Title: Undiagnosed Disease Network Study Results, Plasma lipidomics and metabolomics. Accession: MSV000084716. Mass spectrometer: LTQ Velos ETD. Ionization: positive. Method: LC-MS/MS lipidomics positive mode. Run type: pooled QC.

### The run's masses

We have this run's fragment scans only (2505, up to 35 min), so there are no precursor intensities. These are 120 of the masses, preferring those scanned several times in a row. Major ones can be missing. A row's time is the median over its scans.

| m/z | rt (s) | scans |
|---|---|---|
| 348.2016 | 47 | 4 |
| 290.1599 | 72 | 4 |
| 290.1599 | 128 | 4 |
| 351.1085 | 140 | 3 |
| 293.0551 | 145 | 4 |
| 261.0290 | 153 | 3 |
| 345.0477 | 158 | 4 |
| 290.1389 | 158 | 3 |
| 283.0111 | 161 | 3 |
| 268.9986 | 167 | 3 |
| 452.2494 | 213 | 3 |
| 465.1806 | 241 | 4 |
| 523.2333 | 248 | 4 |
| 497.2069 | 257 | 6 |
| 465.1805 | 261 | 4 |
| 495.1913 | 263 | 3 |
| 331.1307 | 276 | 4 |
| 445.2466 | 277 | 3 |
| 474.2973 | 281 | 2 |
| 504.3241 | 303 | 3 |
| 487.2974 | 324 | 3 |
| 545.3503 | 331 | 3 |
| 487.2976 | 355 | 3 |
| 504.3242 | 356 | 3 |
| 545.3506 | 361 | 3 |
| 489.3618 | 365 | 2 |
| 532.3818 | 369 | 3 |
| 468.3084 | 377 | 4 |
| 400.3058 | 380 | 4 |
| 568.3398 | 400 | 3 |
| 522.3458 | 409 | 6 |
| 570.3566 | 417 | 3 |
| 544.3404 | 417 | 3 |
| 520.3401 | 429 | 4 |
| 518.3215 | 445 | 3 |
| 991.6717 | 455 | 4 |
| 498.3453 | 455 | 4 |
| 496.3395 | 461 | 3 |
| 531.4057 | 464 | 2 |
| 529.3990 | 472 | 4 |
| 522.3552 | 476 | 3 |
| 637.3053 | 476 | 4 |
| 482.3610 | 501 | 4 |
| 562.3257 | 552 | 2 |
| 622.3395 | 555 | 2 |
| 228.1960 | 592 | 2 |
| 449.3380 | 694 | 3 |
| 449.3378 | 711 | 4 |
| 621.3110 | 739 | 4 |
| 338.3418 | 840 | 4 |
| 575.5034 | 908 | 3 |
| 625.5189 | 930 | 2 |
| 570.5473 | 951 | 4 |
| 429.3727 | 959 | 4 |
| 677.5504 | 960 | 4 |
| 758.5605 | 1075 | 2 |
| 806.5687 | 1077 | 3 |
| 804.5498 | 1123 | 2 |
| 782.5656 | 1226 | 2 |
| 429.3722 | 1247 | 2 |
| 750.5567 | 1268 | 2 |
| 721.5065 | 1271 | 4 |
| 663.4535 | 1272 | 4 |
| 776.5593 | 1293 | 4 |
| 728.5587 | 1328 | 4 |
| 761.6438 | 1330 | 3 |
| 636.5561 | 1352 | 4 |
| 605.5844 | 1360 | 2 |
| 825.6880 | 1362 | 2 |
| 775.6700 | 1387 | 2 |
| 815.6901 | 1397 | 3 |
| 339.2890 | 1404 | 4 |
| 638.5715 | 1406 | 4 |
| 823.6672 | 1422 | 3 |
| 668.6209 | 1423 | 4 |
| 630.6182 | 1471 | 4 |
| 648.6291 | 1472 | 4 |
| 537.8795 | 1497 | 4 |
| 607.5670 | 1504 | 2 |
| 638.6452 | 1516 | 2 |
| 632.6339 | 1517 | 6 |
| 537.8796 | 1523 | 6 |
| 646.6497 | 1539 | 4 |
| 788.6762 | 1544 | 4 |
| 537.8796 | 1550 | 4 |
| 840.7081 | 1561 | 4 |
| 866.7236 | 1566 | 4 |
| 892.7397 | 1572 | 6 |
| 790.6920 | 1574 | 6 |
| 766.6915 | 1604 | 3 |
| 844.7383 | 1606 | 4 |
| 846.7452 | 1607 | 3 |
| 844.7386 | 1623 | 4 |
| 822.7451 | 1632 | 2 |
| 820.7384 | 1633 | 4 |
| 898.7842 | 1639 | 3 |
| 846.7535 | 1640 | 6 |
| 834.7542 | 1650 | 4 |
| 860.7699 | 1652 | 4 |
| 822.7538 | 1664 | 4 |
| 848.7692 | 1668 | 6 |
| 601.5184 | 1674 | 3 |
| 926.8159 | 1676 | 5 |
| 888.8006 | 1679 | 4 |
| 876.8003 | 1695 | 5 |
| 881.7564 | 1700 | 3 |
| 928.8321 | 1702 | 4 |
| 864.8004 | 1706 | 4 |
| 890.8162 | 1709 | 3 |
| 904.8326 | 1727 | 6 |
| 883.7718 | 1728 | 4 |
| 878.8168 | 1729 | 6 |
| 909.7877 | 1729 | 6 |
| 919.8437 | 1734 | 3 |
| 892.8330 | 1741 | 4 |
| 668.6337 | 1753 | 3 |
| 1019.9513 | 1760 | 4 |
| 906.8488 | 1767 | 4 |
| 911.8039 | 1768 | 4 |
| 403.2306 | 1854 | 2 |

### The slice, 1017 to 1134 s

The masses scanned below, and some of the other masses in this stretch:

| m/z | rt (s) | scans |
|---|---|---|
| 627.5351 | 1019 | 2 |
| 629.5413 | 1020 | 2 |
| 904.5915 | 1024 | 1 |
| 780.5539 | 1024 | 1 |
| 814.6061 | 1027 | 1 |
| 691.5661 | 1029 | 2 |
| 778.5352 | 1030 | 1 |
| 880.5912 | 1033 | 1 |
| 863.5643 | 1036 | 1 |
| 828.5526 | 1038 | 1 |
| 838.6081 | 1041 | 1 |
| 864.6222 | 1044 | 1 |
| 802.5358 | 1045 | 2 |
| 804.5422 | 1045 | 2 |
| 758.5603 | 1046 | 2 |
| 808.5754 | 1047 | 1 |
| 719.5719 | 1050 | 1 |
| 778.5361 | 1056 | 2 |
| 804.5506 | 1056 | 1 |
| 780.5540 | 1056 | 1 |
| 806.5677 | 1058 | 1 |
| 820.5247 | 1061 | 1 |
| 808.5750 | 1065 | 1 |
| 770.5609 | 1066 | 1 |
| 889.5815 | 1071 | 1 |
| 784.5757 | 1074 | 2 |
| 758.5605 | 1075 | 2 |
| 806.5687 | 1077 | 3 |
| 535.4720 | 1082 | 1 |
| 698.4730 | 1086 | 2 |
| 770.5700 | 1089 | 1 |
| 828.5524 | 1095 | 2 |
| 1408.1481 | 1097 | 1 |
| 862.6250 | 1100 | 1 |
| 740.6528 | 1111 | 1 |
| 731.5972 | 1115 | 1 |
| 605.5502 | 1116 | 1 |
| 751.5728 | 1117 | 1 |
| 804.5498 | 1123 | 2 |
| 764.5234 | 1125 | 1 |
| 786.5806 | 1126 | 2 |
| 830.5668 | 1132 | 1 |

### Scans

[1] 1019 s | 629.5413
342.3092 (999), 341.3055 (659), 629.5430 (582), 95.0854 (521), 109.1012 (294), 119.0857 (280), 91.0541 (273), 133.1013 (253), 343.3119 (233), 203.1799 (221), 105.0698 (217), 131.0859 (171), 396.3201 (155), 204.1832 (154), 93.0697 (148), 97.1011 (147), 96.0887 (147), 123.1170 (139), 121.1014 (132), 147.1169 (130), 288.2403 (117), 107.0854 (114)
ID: Tentative composition C41H71O4+. What was isolated is the M+2 isotope of that ion. Confidence 0.69.

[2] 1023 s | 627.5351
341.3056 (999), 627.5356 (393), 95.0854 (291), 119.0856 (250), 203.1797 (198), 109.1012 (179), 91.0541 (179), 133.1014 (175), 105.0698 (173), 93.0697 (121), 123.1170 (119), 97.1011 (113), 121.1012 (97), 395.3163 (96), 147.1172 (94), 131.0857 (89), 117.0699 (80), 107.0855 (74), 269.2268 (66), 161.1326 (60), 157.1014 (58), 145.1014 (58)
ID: Tentative composition C41H71O4+.
Peak assignments: 627.5356 precursor | 395.3163 C24H43O4+ | 341.3056 C21H41O3+ | 269.2268 C20H29+ | 203.1797 C15H23+ | 161.1326 C12H17+ | 157.1014 C12H13+ | 147.1172 C11H15+ | 145.1014 C11H13+ | 133.1014 C10H13+ | 131.0857 C10H11+ | 123.1170 C9H15+ | 121.1012 C9H13+ | 119.0856 C9H11+ | 117.0699 C9H9+ | 109.1012 C8H13+ | 107.0855 C8H11+ | 105.0698 C8H9+ | 97.1011 C7H13+ | 95.0854 C7H11+ | 93.0697 C7H9+ | 91.0541 C7H7+

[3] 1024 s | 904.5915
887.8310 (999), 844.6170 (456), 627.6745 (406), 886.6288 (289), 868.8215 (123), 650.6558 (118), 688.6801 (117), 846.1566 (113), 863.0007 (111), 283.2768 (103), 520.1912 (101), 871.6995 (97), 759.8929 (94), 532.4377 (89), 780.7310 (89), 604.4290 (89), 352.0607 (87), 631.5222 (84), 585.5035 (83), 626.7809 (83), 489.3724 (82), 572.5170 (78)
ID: Tentative composition C47H87NO13P+.

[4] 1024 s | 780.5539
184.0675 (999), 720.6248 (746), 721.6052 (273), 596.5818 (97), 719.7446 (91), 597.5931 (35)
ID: Tentative composition C44H79NO8P+. A better scan would help confirm this. Much of the strong signal is not assigned to this ion.

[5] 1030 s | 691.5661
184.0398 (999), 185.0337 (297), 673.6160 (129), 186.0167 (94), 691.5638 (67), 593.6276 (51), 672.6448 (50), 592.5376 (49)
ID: Reads as inorganic or metal-containing ion. A better scan would help confirm this. Confidence 0.71.

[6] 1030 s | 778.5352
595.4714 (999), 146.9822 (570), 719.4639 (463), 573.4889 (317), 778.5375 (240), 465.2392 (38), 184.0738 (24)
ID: Tentative composition C42H78NNaO8P+. Confidence 0.51.
Peak assignments: 778.5375 precursor | 719.4639 C39H69NaO8P+ (C3H9N lost) | 573.4889 C37H65O4+ | 146.9822 C2H5NaO4P+

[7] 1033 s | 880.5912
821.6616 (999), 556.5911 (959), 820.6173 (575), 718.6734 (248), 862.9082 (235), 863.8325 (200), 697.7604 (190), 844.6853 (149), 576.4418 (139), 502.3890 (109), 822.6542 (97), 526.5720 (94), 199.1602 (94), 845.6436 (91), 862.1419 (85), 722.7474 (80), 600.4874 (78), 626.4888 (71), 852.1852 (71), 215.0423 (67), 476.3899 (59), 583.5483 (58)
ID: Tentative composition C45H87NO13P+.

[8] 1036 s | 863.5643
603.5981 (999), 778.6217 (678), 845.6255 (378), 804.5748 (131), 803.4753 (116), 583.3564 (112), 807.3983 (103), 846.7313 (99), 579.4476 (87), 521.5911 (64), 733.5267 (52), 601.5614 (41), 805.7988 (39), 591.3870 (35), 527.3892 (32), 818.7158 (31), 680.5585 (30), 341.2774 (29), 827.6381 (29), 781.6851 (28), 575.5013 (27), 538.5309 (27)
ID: Tentative composition C45H84O13P+. A better scan would help confirm this.

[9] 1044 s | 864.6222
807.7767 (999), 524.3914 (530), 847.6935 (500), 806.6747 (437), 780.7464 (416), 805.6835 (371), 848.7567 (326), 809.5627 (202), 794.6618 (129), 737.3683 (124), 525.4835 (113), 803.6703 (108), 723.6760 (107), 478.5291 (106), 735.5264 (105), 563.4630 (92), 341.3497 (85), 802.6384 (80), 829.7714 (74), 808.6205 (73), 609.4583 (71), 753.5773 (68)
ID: Tentative composition C46H90NO11S+. A better scan would help confirm this. Much of the strong signal is not assigned to this ion.

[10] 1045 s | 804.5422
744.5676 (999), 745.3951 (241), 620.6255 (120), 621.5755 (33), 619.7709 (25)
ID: Tentative composition C44H78NNaO8P+. What was isolated is the M+2 isotope of that ion.

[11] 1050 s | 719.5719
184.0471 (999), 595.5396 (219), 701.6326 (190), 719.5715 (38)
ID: A weak lead: SM 34:1;O3, C39H79N2O7P, [M+H]+. A better scan would help confirm this. Confidence 0.63.
Peak assignments: 719.5715 precursor | 595.5396 C36H71N2O4+ (C3H9O3P lost) | 184.0471 C7H8N2O4+•

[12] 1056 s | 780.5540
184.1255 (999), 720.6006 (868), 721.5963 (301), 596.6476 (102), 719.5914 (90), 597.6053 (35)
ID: Likely formula C44H78NO8P ([M+H]+, ion C44H79NO8P+). Much of the strong signal is not assigned to this ion.

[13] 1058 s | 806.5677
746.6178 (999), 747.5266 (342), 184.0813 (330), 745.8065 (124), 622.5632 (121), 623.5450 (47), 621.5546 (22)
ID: Tentative composition C46H81NO8P+. A better scan would help confirm this. Much of the strong signal is not assigned to this ion.

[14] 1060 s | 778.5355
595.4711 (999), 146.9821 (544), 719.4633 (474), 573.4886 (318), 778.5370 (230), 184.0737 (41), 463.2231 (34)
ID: Tentative composition C42H78NNaO8P+. Confidence 0.51.
Peak assignments: 778.5370 precursor | 719.4633 C39H69NaO8P+ (C3H9N lost) | 573.4886 C37H65O4+ | 146.9821 C2H5NaO4P+

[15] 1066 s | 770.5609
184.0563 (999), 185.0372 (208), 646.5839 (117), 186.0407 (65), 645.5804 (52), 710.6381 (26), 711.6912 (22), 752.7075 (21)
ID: Tentative composition C43H79NO8P+. What was isolated is the M+2 isotope of that ion.

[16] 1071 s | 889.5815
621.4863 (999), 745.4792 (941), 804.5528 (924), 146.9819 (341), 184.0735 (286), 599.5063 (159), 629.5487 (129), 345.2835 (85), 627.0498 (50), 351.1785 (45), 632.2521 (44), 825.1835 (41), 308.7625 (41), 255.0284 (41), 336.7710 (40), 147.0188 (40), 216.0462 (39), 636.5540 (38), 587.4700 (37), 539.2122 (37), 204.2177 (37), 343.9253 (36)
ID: Probably PI 38:3, C47H85O13P, as [M+H]+. A better scan would help confirm this. Confidence 0.74.
Peak assignments: 804.5528 C43H81O11P+• | 629.5487 C41H73O4+ | 621.4863 C34H70O7P+ | 599.5063 C39H67O4+

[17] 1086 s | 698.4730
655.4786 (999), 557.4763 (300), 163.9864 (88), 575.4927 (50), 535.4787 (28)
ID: The ion is C36H70NNaO8P+. A better scan would help confirm this. Much of the strong signal is not assigned to this ion.

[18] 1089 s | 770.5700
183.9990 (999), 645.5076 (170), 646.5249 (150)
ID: Tentative composition C43H81NO8P+.

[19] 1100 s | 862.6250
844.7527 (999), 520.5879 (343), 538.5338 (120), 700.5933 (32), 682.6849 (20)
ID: The ion is C46H88NO13+. A better scan would help confirm this. Much of the strong signal is not assigned to this ion.

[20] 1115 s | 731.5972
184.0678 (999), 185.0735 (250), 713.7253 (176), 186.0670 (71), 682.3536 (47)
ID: Tentative composition C41H82N2O6P+. What was isolated is the M+2 isotope of that ion.

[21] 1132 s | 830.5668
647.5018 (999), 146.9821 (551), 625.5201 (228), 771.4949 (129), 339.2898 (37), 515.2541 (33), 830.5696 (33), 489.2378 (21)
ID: Likely formula C46H82NO8P ([M+Na]+, ion C46H82NNaO8P+). Confidence 0.78.
Peak assignments: 830.5696 precursor | 771.4949 C43H73NaO8P+ (C3H9N lost) | 625.5201 C41H69O4+ | 146.9821 C2H5NaO4P+

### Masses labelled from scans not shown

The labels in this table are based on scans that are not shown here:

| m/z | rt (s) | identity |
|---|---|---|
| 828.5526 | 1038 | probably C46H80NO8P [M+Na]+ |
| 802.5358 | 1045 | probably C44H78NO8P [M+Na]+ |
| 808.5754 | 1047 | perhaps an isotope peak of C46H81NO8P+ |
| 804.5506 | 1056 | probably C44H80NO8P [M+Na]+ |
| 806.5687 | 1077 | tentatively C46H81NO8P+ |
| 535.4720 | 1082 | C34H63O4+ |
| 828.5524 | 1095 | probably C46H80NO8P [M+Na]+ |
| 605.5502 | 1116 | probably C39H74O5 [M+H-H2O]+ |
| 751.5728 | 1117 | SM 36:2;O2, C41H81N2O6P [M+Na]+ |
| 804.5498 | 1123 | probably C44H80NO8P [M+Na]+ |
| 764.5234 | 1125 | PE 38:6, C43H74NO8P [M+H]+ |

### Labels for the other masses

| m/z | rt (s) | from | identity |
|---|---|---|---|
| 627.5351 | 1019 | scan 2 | tentatively C41H71O4+ |
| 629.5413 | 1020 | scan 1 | perhaps an isotope peak of C41H71O4+ |
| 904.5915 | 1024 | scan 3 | tentatively C47H87NO13P+ |
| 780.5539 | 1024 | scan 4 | tentatively C44H79NO8P+ (the spectrum may be mixed) |
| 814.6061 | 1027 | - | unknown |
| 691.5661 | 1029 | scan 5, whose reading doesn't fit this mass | unknown |
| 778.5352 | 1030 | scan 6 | tentatively C42H78NNaO8P+ |
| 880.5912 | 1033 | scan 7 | tentatively C45H87NO13P+ |
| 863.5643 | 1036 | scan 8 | tentatively C45H84O13P+ |
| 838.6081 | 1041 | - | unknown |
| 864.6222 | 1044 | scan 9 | tentatively C46H90NO11S+ (the spectrum may be mixed) |
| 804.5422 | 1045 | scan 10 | perhaps an isotope peak of C44H78NNaO8P+ |
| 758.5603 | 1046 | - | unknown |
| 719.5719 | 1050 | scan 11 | tentatively SM 34:1;O3, C39H79N2O7P [M+H]+ |
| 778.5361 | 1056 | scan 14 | tentatively C42H78NNaO8P+ |
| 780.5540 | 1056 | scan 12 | probably C44H78NO8P [M+H]+ (the spectrum may be mixed) |
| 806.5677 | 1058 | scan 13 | tentatively C46H81NO8P+ (the spectrum may be mixed) |
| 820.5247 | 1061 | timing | probably [M+K]+ of the molecule that gives 804.5506 (C44H80NO8P) |
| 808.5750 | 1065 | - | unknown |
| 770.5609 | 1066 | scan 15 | perhaps an isotope peak of C43H79NO8P+ |
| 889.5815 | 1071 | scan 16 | likely PI 38:3, C47H85O13P [M+H]+ |
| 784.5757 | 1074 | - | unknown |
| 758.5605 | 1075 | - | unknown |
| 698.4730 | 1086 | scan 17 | probably C36H70NNaO8P+ (the spectrum may be mixed) |
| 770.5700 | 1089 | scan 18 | tentatively C43H81NO8P+ |
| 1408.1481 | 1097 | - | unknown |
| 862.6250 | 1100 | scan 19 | probably C46H88NO13+ (the spectrum may be mixed) |
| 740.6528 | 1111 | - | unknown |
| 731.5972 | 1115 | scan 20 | perhaps an isotope peak of C41H82N2O6P+ |
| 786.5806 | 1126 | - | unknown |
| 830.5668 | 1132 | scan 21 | probably C46H82NO8P [M+Na]+ |

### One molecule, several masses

- At 1056 s, 2 masses probably come from one molecule, C44H80NO8P: 804.5506 [M+Na]+ and 820.5247 [M+K]+.